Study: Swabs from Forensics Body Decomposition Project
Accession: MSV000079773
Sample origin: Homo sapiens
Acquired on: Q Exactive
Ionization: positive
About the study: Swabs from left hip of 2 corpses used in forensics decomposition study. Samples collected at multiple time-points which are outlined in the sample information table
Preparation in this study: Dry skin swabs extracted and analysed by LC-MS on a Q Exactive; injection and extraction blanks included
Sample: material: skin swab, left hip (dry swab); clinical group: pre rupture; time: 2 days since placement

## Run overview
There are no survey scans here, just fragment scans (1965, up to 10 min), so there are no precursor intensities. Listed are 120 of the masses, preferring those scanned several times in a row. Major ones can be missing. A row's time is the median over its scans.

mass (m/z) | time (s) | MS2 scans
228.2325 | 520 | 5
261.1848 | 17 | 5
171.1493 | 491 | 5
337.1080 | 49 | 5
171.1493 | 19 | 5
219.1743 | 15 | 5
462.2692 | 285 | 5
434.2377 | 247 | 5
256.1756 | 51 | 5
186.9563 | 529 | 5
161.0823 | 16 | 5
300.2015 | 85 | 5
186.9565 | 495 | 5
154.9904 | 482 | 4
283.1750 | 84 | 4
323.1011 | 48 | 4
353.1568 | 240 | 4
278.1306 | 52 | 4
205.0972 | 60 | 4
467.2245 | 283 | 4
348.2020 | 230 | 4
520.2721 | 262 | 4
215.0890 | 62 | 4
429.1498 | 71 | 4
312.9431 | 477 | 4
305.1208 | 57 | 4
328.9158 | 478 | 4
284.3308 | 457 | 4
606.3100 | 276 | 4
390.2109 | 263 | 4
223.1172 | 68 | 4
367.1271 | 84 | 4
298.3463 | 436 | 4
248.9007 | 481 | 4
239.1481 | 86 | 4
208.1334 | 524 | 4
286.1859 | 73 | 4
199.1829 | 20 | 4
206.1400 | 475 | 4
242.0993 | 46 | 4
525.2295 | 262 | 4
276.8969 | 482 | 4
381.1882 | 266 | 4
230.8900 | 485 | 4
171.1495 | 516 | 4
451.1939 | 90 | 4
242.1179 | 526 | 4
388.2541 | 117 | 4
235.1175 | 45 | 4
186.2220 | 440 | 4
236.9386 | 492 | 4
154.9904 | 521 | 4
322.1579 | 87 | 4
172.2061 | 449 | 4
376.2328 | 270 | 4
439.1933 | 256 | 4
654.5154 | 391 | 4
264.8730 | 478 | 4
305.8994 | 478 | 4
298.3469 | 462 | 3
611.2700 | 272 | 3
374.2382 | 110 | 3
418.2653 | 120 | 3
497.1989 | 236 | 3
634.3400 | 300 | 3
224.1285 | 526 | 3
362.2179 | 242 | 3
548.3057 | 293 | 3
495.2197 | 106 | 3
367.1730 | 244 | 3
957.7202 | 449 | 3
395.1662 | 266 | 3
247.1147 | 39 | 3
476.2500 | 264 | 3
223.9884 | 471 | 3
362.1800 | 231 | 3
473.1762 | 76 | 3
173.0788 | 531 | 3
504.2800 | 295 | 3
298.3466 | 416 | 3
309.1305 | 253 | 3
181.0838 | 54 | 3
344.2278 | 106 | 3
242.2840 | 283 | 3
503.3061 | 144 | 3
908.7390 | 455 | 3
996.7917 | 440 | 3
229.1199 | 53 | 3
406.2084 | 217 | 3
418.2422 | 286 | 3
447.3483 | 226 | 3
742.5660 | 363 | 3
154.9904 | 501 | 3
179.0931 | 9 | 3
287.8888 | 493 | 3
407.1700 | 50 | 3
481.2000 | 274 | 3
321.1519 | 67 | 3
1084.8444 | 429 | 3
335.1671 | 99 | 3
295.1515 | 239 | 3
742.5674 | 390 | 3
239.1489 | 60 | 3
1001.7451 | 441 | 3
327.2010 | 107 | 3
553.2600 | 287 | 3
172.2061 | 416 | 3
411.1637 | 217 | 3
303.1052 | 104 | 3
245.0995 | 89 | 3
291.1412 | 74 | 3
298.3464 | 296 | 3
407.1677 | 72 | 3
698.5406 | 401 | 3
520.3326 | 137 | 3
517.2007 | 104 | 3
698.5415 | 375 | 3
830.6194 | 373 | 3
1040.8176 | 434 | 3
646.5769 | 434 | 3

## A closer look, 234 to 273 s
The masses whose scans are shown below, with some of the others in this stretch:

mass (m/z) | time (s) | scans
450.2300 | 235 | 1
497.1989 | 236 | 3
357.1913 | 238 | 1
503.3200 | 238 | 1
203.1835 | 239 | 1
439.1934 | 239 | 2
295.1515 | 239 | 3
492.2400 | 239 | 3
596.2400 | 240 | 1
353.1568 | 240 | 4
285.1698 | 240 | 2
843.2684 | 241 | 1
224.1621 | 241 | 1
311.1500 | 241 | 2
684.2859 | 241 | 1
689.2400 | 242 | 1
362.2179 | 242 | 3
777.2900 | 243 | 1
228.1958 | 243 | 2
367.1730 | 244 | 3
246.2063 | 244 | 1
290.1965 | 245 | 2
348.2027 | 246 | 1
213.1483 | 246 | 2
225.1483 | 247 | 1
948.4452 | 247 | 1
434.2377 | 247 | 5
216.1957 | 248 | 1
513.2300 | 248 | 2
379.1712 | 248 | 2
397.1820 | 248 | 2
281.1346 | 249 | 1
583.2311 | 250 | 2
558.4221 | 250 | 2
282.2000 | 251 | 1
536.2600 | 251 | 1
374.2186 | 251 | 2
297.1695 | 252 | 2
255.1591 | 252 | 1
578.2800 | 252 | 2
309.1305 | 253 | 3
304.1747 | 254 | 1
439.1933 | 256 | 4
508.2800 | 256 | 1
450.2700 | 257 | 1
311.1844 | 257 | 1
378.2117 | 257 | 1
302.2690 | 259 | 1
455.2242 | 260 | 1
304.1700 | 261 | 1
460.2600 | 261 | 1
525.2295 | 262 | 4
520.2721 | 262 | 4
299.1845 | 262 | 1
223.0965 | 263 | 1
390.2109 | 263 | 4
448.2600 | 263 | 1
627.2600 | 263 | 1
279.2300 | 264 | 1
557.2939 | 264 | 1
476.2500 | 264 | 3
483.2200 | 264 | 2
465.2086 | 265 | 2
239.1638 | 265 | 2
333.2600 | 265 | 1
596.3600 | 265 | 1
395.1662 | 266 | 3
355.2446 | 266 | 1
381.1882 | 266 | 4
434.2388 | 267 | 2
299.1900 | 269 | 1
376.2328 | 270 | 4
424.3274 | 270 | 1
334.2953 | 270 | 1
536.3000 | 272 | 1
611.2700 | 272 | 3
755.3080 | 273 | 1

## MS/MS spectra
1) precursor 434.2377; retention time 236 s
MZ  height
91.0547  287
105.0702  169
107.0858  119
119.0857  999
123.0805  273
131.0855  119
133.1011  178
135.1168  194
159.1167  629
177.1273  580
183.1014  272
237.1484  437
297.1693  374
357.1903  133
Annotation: Ion C20H36NO9+, likely [M+NH4]+ of C20H32O9; structure open. (p = 0.99). Likely class: Carboxylic acids and derivatives.
Peak assignments:
- 357.1903 C18H29O7+ (C2H7NO2 lost)
- 297.1693 C16H25O5+
- 237.1484 C14H21O3+
- 183.1014 C10H15O3+
- 177.1273 C12H17O+
- 159.1167 C12H15+
- 135.1168 C10H15+
- 131.0855 C10H11+
- 123.0805 C8H11O+
- 119.0857 C9H11+
- 107.0858 C8H11+
- 105.0702 C8H9+
- 91.0547 C7H7+

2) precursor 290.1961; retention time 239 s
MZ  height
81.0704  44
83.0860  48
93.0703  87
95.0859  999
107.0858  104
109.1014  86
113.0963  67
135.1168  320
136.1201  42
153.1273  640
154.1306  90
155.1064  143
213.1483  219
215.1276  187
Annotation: Ion C14H28NO5+, likely [M+NH4]+ of C14H24O5; structure open. (p = 0.97).
Peak assignments:
- 215.1276 C11H19O4+ (C3H9NO lost)
- 213.1483 C12H21O3+ (C2H7NO2 lost)
- 155.1064 C9H15O2+
- 153.1273 C10H17O+
- 135.1168 C10H15+
- 113.0963 C7H13O+
- 109.1014 C8H13+
- 107.0858 C8H11+
- 95.0859 C7H11+
- 93.0703 C7H9+
- 83.0860 C6H11+
- 81.0704 C6H9+

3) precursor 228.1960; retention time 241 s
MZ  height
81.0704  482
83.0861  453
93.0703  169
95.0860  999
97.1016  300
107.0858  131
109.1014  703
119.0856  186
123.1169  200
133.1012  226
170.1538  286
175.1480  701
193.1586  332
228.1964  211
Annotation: The ion is C13H26NO2+. (p = 1.00). Likely class: Fatty Acyls.
Peak assignments:
- 228.1964 precursor
- 193.1586 C13H21O+ (H2O + NH3 lost)
- 175.1480 C13H19+ (2 H2O + NH3 lost)
- 170.1538 C10H20NO+ (C3H6O lost)
- 123.1169 C9H15+
- 119.0856 C9H11+
- 109.1014 C8H13+
- 107.0858 C8H11+
- 97.1016 C7H13+
- 95.0860 C7H11+
- 93.0703 C7H9+
- 83.0861 C6H11+
- 81.0704 C6H9+

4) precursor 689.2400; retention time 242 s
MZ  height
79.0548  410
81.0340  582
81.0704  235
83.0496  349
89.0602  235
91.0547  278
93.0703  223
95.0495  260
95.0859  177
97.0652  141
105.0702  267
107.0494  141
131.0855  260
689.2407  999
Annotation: Fragments with one fitting formula: 131.0855 C10H11+, 107.0494 C7H7O+, 105.0702 C8H9+, 97.0652 C6H9O+, 95.0859 C7H11+, 95.0495 C6H7O+, 93.0703 C7H9+, 91.0547 C7H7+, 89.0602 C4H9O2+, 83.0496 C5H7O+, 81.0704 C6H9+, 81.0340 C5H5O+, 79.0548 C6H7+. Commonly read as 91.0547 (benzyl or tropylium), 89.0602 (polyethylene glycol unit), though other structures fit. Ranked ion formulas (unconfirmed): C29H41N2O17+, score 0.46. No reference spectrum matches.

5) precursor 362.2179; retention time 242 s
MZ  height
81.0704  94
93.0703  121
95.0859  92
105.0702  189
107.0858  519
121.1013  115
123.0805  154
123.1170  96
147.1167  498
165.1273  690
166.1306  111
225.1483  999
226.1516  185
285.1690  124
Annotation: Ion C17H32NO7+, likely [M+NH4]+ of C17H28O7; structure open. (p = 0.99). Likely class: Carboxylic acids and derivatives.
Peak assignments:
- 285.1690 C15H25O5+ (C2H7NO2 lost)
- 225.1483 C13H21O3+
- 165.1273 C11H17O+
- 147.1167 C11H15+
- 123.1170 C9H15+
- 123.0805 C8H11O+
- 121.1013 C9H13+
- 107.0858 C8H11+
- 105.0702 C8H9+
- 95.0859 C7H11+
- 93.0703 C7H9+
- 81.0704 C6H9+

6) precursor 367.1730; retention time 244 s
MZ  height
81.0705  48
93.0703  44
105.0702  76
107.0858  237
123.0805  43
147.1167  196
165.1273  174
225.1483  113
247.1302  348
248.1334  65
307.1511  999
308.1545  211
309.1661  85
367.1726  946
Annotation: Appears at about the same time as scan 5, and together they fit one molecule, C17H28O7, as [M+NH4]+ there and [M+Na]+ here. That would make the ion C17H28NaO7+.
Peak assignments:
- 367.1726 precursor
- 307.1511 C15H24NaO5+ (C2H4O2 lost)
- 247.1302 C13H20NaO3+
- 225.1483 C13H21O3+
- 165.1273 C11H17O+
- 147.1167 C11H15+
- 123.0805 C8H11O+
- 107.0858 C8H11+
- 105.0702 C8H9+
- 93.0703 C7H9+
- 81.0705 C6H9+

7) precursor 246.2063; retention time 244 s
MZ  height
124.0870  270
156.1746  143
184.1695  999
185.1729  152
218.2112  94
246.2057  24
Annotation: Ion C13H28NO3+, likely [M+H]+ of C13H27NO3; structure open. (p = 0.97).
Candidates for C13H27NO3 [M+H]+, with the chance of each:
- 16% CCCCCCCCN(C=O)CCOCCO (in silico)
- 84% not listed
Peak assignments:
- 246.2057 precursor
- 218.2112 C12H28NO2+ (CO lost)
- 184.1695 C11H22NO+ (C2H6O2 lost)
- 156.1746 C10H22N+ (C3H6O3 lost)

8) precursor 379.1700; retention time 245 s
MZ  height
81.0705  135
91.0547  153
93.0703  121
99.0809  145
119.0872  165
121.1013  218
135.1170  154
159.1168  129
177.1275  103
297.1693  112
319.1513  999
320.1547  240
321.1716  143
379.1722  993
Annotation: Ion C18H28NaO7+, likely [M+Na]+ of C18H28O7; structure open. (p = 0.96).
Peak assignments:
- 379.1722 precursor
- 321.1716 C18H25O5+
- 319.1513 C16H24NaO5+ (C2H4O2 lost)
- 177.1275 C12H17O+
- 159.1168 C12H15+
- 135.1170 C10H15+
- 121.1013 C9H13+
- 99.0809 C6H11O+
- 93.0703 C7H9+
- 91.0547 C7H7+
- 81.0705 C6H9+

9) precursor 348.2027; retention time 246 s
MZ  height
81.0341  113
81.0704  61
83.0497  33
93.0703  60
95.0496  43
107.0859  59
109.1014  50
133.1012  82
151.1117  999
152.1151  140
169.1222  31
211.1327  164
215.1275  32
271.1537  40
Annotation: Ion C16H30NO7+, likely [M+NH4]+ of C16H26O7; structure open. (p = 0.94).
Peak assignments:
- 271.1537 C14H23O5+ (C2H7NO2 lost)
- 211.1327 C12H19O3+
- 151.1117 C10H15O+
- 109.1014 C8H13+
- 107.0859 C8H11+
- 95.0496 C6H7O+
- 93.0703 C7H9+
- 81.0704 C6H9+
- 81.0341 C5H5O+

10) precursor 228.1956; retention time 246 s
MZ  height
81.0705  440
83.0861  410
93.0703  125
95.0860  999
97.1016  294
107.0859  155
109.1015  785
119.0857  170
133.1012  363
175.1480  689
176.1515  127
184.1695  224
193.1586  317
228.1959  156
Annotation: The ion is C13H26NO2+. (p = 1.00). Likely class: Fatty Acyls.
Peak assignments:
- 228.1959 precursor
- 193.1586 C13H21O+ (H2O + NH3 lost)
- 184.1695 C11H22NO+ (C2H4O lost)
- 175.1480 C13H19+ (2 H2O + NH3 lost)
- 119.0857 C9H11+
- 109.1015 C8H13+
- 107.0859 C8H11+
- 97.1016 C7H13+
- 95.0860 C7H11+
- 93.0703 C7H9+
- 83.0861 C6H11+
- 81.0705 C6H9+

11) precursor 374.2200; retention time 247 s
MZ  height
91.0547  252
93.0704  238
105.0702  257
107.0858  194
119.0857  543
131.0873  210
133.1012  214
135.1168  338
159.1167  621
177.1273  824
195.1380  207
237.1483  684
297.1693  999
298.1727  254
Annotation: Ion C18H32NO7+, likely [M+NH4]+ of C18H28O7; structure open. (p = 0.98).
Peak assignments:
- 297.1693 C16H25O5+ (C2H7NO2 lost)
- 237.1483 C14H21O3+
- 195.1380 C12H19O2+
- 177.1273 C12H17O+
- 159.1167 C12H15+
- 135.1168 C10H15+
- 119.0857 C9H11+
- 107.0858 C8H11+
- 105.0702 C8H9+
- 93.0704 C7H9+
- 91.0547 C7H7+

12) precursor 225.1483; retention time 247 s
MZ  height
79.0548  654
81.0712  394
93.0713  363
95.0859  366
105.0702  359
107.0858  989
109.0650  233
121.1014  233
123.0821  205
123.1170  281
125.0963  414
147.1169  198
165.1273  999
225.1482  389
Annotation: The ion is C13H21O3+. (p = 1.00).
Peak assignments:
- 225.1482 precursor
- 165.1273 C11H17O+ (C2H4O2 lost)
- 147.1169 C11H15+ (C2H6O3 lost)
- 125.0963 C8H13O+
- 123.1170 C9H15+
- 121.1014 C9H13+
- 109.0650 C7H9O+
- 107.0858 C8H11+
- 105.0702 C8H9+
- 95.0859 C7H11+
- 79.0548 C6H7+

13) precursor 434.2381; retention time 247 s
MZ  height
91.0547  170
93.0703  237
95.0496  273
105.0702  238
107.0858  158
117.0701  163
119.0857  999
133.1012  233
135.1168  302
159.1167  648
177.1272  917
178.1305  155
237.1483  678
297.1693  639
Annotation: Ion C20H36NO9+, likely [M+NH4]+ of C20H32O9; structure open. (p = 0.99). Likely class: Carboxylic acids and derivatives.
Peak assignments:
- 297.1693 C16H25O5+
- 237.1483 C14H21O3+
- 177.1272 C12H17O+
- 159.1167 C12H15+
- 135.1168 C10H15+
- 119.0857 C9H11+
- 117.0701 C9H9+
- 107.0858 C8H11+
- 105.0702 C8H9+
- 95.0496 C6H7O+
- 93.0703 C7H9+
- 91.0547 C7H7+

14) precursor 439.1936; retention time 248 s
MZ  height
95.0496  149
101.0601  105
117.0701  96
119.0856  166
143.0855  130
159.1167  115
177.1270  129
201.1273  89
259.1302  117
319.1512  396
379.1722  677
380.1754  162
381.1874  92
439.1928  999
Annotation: Ion C20H32NaO9+, likely [M+Na]+ of C20H32O9; structure open. (p = 0.95). Likely class: Carboxylic acids and derivatives.
Peak assignments:
- 439.1928 precursor
- 381.1874 C18H30NaO7+ (C2H2O2 lost)
- 379.1722 C18H28NaO7+ (C2H4O2 lost)
- 319.1512 C16H24NaO5+
- 259.1302 C14H20NaO3+
- 201.1273 C14H17O+
- 177.1270 C12H17O+
- 159.1167 C12H15+
- 143.0855 C11H11+
- 119.0856 C9H11+
- 117.0701 C9H9+
- 101.0601 C5H9O2+
- 95.0496 C6H7O+

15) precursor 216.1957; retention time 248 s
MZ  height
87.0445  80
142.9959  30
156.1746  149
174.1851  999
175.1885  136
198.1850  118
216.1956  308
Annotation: Ion C12H26NO2+, likely [M+H]+ of C12H25NO2; structure open. (p = 1.00). Likely class: Carboxylic acids and derivatives.
Candidates for C12H25NO2 [M+H]+, with the chance of each:
- 20% CCCCCCCCN(CCO)C(C)=O (in silico)
- 80% not listed
Peak assignments:
- 216.1956 precursor
- 198.1850 C12H24NO+ (H2O lost)
- 174.1851 C10H24NO+ (C2H2O lost)
- 156.1746 C10H22N+ (C2H4O2 lost)
- 87.0445 C4H7O2+

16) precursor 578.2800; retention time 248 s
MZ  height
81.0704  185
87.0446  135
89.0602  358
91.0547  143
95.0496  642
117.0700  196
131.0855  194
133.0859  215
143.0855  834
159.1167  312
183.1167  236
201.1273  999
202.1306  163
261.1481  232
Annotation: Ion C26H44NO13+, likely [M+NH4]+ of C26H40O13; structure open. (p = 0.99).
Peak assignments:
- 261.1481 C16H21O3+
- 201.1273 C14H17O+
- 183.1167 C14H15+
- 159.1167 C12H15+
- 143.0855 C11H11+
- 131.0855 C10H11+
- 117.0700 C9H9+
- 95.0496 C6H7O+
- 91.0547 C7H7+
- 89.0602 C4H9O2+
- 87.0446 C4H7O2+
- 81.0704 C6H9+

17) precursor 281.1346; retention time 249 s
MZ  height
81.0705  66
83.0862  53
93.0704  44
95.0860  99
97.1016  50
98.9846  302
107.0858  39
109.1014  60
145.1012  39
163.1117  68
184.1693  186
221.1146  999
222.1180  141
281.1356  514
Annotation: Ion C13H22NaO5+, likely [M+Na]+ of C13H22O5; structure open. (p = 0.98).
Peak assignments:
- 281.1356 precursor
- 221.1146 C11H18NaO3+ (C2H4O2 lost)
- 163.1117 C11H15O+
- 109.1014 C8H13+
- 97.1016 C7H13+
- 95.0860 C7H11+
- 93.0704 C7H9+
- 83.0862 C6H11+
- 81.0705 C6H9+

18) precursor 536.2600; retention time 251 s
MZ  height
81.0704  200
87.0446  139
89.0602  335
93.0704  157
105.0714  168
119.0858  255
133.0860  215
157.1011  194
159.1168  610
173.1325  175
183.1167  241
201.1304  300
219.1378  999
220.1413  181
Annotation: Fragments with one fitting formula: 173.1325 C13H17+, 159.1168 C12H15+, 157.1011 C12H13+, 119.0858 C9H11+, 93.0704 C7H9+, 89.0602 C4H9O2+, 87.0446 C4H7O2+, 81.0704 C6H9+. Commonly read as 89.0602 (polyethylene glycol unit), though other structures fit. No confident formula. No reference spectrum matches.

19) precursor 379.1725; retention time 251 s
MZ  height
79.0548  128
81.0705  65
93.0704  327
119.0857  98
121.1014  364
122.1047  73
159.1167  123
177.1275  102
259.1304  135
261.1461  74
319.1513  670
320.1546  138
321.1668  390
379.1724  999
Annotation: Ion C18H28NaO7+, likely [M+Na]+ of C18H28O7; structure open. (p = 0.95). Likely class: Carboxylic acids and derivatives.
Peak assignments:
- 379.1724 precursor
- 321.1668 C16H26NaO5+ (C2H2O2 lost)
- 319.1513 C16H24NaO5+ (C2H4O2 lost)
- 261.1461 C14H22NaO3+
- 259.1304 C14H20NaO3+
- 177.1275 C12H17O+
- 159.1167 C12H15+
- 121.1014 C9H13+
- 119.0857 C9H11+
- 93.0704 C7H9+
- 81.0705 C6H9+
- 79.0548 C6H7+

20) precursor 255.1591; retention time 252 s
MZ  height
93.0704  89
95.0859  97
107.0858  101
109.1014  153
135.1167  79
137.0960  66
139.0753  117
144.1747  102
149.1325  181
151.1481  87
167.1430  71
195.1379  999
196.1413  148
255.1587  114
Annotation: The ion is C14H23O4+. (p = 0.99).
Peak assignments:
- 255.1587 precursor
- 195.1379 C12H19O2+ (C2H4O2 lost)
- 167.1430 C11H19O+ (C3H4O3 lost)
- 151.1481 C11H19+
- 149.1325 C11H17+
- 139.0753 C8H11O2+
- 137.0960 C9H13O+
- 135.1167 C10H15+
- 109.1014 C8H13+
- 107.0858 C8H11+
- 95.0859 C7H11+
- 93.0704 C7H9+

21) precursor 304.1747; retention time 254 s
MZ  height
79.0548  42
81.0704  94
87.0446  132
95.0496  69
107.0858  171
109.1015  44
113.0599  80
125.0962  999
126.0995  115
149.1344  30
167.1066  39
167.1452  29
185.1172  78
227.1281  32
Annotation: Ion C14H26NO6+, likely [M+NH4]+ of C14H22O6; structure open. (p = 0.92).
Peak assignments:
- 185.1172 C10H17O3+
- 125.0962 C8H13O+
- 113.0599 C6H9O2+
- 109.1015 C8H13+
- 107.0858 C8H11+
- 95.0496 C6H7O+
- 87.0446 C4H7O2+
- 81.0704 C6H9+
- 79.0548 C6H7+

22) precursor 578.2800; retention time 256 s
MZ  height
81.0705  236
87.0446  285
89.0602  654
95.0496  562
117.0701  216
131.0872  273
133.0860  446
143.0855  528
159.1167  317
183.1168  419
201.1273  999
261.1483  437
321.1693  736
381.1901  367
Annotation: Ion C26H44NO13+, likely [M+NH4]+ of C26H40O13; structure open. (p = 0.98).
Peak assignments:
- 381.1901 C20H29O7+
- 321.1693 C18H25O5+
- 261.1483 C16H21O3+
- 201.1273 C14H17O+
- 183.1168 C14H15+
- 159.1167 C12H15+
- 143.0855 C11H11+
- 117.0701 C9H9+
- 95.0496 C6H7O+
- 89.0602 C4H9O2+
- 87.0446 C4H7O2+
- 81.0705 C6H9+

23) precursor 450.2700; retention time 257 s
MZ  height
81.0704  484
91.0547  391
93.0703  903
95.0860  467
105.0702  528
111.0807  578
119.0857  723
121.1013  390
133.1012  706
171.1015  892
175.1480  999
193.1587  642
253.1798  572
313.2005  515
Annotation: Ion C21H40NO9+, likely [M+NH4]+ of C21H36O9; structure open. (p = 0.97). Likely class: Carboxylic acids and derivatives.
Peak assignments:
- 313.2005 C17H29O5+
- 253.1798 C15H25O3+
- 193.1587 C13H21O+
- 175.1480 C13H19+
- 171.1015 C9H15O3+
- 121.1013 C9H13+
- 119.0857 C9H11+
- 111.0807 C7H11O+
- 105.0702 C8H9+
- 95.0860 C7H11+
- 93.0703 C7H9+
- 91.0547 C7H7+
- 81.0704 C6H9+

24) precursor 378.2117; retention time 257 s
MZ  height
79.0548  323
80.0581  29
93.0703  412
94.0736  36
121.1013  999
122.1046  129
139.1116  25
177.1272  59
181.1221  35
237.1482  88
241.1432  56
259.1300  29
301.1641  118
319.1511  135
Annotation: Ion C17H32NO8+, likely [M+NH4]+ of C17H28O8; structure open. (p = 0.99). Likely class: Carboxylic acids and derivatives.
Candidates for C17H28O8 [M+NH4]+, with the chance of each:
- 21% 4,6,8-triacetyloxynonan-2-yl acetate, CC(=O)OC(C)CC(CC(CC(C)OC(C)=O)OC(C)=O)OC(C)=O
- 14% [5-acetyloxy-3,3-bis(2-acetyloxyethyl)pentyl] acetate, CC(=O)OCCC(CCOC(C)=O)(CCOC(C)=O)CCOC(C)=O
- 6% [(2R,3R,4R,5S)-3,4,5-triacetyloxynonan-2-yl] acetate, CCCCC(OC(C)=O)C(OC(C)=O)C(OC(C)=O)C(C)OC(C)=O
- 59% not listed
Peak assignments:
- 301.1641 C15H25O6+ (C2H7NO2 lost)
- 241.1432 C13H21O4+
- 237.1482 C14H21O3+
- 177.1272 C12H17O+
- 121.1013 C9H13+
- 93.0703 C7H9+
- 79.0548 C6H7+

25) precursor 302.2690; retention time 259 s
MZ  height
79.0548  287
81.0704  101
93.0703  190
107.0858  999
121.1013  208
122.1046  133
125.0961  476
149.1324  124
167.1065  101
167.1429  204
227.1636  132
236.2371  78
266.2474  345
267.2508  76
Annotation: Ion C17H36NO3+, likely [M+H]+ of C17H35NO3; structure open. (p = 0.84).
Peak assignments:
- 266.2474 C17H32NO+ (2 H2O lost)
- 236.2371 C16H30N+
- 149.1324 C11H17+
- 125.0961 C8H13O+
- 121.1013 C9H13+
- 107.0858 C8H11+
- 93.0703 C7H9+
- 81.0704 C6H9+
- 79.0548 C6H7+

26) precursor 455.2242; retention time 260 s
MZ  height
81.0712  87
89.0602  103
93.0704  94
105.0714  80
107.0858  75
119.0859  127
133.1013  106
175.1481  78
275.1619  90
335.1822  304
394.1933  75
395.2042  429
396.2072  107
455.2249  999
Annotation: Elutes with scan 23, and together they fit one molecule, C21H36O9, as [M+NH4]+ there and [M+Na]+ here. So this ion is probably C21H36NaO9+.
Peak assignments:
- 455.2249 precursor
- 395.2042 C19H32NaO7+ (C2H4O2 lost)
- 335.1822 C17H28NaO5+
- 275.1619 C15H24NaO3+
- 175.1481 C13H19+
- 119.0859 C9H11+
- 107.0858 C8H11+
- 93.0704 C7H9+
- 89.0602 C4H9O2+

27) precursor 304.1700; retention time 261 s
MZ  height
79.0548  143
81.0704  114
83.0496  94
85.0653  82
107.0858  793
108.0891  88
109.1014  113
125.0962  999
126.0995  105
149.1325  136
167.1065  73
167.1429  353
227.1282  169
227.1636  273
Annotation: Ranked ion formulas (unconfirmed): C21H22NO+, score 0.63. The first would be C21H21NO as [M+H]+. If C21H22NO+: assigned ions: 149.1325 C11H17+, 125.0962 C8H13O+, 109.1014 C8H13+, 107.0858 C8H11+, 85.0653 C5H9O+, 83.0496 C5H7O+, 81.0704 C6H9+, 79.0548 C6H7+. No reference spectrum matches.

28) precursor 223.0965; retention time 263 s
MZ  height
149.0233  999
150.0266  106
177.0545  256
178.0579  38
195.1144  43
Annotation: Likely Diethyl phthalate, CCOC(=O)c1ccccc1C(=O)OCC (C12H14O4, [M+H]+). (p = 0.86).
Candidates for C12H14O4 [M+H]+, with the chance of each:
- 86% Diethyl phthalate, CCOC(=O)c1ccccc1C(=O)OCC
- 14% not listed
Peak assignments:
- 177.0545 C10H9O3+ (C2H6O lost)
- 149.0233 C8H5O3+ (C4H10O lost)

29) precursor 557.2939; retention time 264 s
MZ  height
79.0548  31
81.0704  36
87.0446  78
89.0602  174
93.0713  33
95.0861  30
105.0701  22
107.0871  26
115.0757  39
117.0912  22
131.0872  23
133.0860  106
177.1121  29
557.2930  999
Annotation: Ion C26H46NaO11+, likely [M+Na]+ of C26H46O11; structure open. This ion alone may not settle the call. (p = 0.78).
Peak assignments:
- 557.2930 precursor
- 117.0912 C6H13O2+
- 115.0757 C6H11O2+
- 105.0701 C8H9+
- 95.0861 C7H11+
- 89.0602 C4H9O2+
- 87.0446 C4H7O2+
- 81.0704 C6H9+
- 79.0548 C6H7+

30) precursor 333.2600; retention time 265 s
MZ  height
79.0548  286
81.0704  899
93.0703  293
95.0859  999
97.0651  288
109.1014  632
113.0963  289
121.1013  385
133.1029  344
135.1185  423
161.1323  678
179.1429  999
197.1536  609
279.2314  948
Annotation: Fragments with one fitting formula: 161.1323 C12H17+, 121.1013 C9H13+, 113.0963 C7H13O+, 109.1014 C8H13+, 97.0651 C6H9O+, 95.0859 C7H11+, 93.0703 C7H9+, 81.0704 C6H9+, 79.0548 C6H7+. No confident formula. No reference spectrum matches.

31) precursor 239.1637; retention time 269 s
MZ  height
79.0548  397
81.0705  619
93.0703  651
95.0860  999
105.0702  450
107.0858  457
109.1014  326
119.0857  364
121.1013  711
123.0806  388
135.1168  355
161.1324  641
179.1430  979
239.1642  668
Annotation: The ion is C14H23O3+. (p = 1.00).
Peak assignments:
- 239.1642 precursor
- 179.1430 C12H19O+ (C2H4O2 lost)
- 161.1324 C12H17+ (C2H6O3 lost)
- 135.1168 C10H15+
- 123.0806 C8H11O+
- 121.1013 C9H13+
- 119.0857 C9H11+
- 109.1014 C8H13+
- 107.0858 C8H11+
- 105.0702 C8H9+
- 95.0860 C7H11+
- 93.0703 C7H9+
- 81.0705 C6H9+
- 79.0548 C6H7+

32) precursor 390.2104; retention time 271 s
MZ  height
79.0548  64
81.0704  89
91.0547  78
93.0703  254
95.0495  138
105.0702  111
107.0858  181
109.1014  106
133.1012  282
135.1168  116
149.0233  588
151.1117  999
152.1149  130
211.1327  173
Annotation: Ion C18H32NO8+, likely [M+NH4]+ of C18H28O8; structure open. (p = 0.96). Likely class: Carboxylic acids and derivatives.
Peak assignments:
- 211.1327 C12H19O3+
- 151.1117 C10H15O+
- 149.0233 C8H5O3+
- 135.1168 C10H15+
- 109.1014 C8H13+
- 107.0858 C8H11+
- 105.0702 C8H9+
- 95.0495 C6H7O+
- 93.0703 C7H9+
- 91.0547 C7H7+
- 81.0704 C6H9+
- 79.0548 C6H7+

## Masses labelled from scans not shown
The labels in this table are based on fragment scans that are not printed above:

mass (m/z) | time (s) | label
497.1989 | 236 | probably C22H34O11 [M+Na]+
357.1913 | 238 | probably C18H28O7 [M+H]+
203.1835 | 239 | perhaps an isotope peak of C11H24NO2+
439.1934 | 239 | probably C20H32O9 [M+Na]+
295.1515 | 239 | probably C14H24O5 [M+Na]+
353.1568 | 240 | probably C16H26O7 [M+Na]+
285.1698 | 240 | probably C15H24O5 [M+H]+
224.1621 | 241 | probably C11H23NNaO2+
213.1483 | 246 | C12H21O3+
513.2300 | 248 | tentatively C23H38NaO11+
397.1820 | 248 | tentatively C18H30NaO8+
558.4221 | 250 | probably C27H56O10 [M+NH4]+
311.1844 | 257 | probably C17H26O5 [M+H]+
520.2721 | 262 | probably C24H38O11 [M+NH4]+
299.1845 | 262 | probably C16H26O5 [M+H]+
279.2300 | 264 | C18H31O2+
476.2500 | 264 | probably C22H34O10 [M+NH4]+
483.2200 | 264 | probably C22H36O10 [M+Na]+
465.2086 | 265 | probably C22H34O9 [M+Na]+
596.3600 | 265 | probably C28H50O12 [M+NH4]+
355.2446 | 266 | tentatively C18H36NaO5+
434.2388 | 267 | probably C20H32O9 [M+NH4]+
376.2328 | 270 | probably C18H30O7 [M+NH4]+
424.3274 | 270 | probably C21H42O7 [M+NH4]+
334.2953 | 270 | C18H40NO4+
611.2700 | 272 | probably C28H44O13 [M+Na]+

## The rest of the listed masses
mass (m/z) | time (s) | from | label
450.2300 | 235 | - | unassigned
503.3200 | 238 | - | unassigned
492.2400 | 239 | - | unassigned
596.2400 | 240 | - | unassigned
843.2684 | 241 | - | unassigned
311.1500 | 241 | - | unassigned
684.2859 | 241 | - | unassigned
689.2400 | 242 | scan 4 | unassigned
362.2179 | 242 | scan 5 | probably C17H28O7 [M+NH4]+
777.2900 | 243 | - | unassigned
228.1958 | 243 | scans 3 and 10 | C13H26NO2+
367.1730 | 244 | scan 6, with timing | probably [M+Na]+ of the molecule that gives 362.2179 (C17H28O7)
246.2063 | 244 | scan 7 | probably C13H27NO3 [M+H]+
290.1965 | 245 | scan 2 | probably C14H24O5 [M+NH4]+
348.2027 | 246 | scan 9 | probably C16H26O7 [M+NH4]+
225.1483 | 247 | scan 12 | C13H21O3+
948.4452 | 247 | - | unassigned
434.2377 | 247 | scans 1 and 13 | probably C20H32O9 [M+NH4]+
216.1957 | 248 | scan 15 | probably C12H25NO2 [M+H]+
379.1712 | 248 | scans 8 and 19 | probably C18H28O7 [M+Na]+
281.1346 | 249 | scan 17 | probably C13H22O5 [M+Na]+
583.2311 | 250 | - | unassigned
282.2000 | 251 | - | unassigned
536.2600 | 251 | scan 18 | unassigned
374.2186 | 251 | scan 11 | probably C18H28O7 [M+NH4]+
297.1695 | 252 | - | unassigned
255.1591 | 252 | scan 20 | C14H23O4+
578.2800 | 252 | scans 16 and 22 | probably C26H40O13 [M+NH4]+
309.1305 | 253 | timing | probably [M+Na]+ of the molecule that gives 304.1747 (C14H22O6)
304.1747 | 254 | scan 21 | probably C14H22O6 [M+NH4]+
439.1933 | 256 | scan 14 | probably C20H32O9 [M+Na]+
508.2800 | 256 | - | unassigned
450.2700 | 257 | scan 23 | probably C21H36O9 [M+NH4]+
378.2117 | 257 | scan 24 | probably C17H28O8 [M+NH4]+
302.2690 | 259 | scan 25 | probably C17H35NO3 [M+H]+
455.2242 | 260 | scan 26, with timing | probably [M+Na]+ of the molecule that gives 450.2700 (C21H36O9)
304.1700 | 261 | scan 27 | unassigned
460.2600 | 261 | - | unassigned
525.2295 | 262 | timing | probably [M+Na]+ of the molecule that gives 520.2721 (C24H38O11)
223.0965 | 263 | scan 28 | likely Diethyl phthalate, C12H14O4 [M+H]+, usually a lab contaminant
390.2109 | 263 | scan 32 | probably C18H28O8 [M+NH4]+
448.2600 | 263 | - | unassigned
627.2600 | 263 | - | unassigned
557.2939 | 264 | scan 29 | probably C26H46O11 [M+Na]+
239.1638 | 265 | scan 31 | C14H23O3+
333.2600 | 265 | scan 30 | unassigned
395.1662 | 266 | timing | probably [M+Na]+ of the molecule that gives 390.2109 (C18H28O8)
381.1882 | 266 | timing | probably [M+Na]+ of the molecule that gives 376.2328 (C18H30O7)
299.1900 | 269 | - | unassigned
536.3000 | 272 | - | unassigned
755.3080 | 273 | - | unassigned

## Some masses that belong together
- At 242 s, 2 masses probably come from one molecule, C17H28O7: 362.2179 [M+NH4]+ and 367.1730 [M+Na]+.
- At 254 s, 2 masses probably come from one molecule, C14H22O6: 304.1747 [M+NH4]+ and 309.1305 [M+Na]+.
- At 257 s, 2 masses probably come from one molecule, C21H36O9: 450.2700 [M+NH4]+ and 455.2242 [M+Na]+.
- At 262 s, 2 masses probably come from one molecule, C24H38O11: 520.2721 [M+NH4]+ and 525.2295 [M+Na]+.
- At 263 s, 2 masses probably come from one molecule, C18H28O8: 390.2109 [M+NH4]+ and 395.1662 [M+Na]+.
- At 270 s, 2 masses probably come from one molecule, C18H30O7: 376.2328 [M+NH4]+ and 381.1882 [M+Na]+.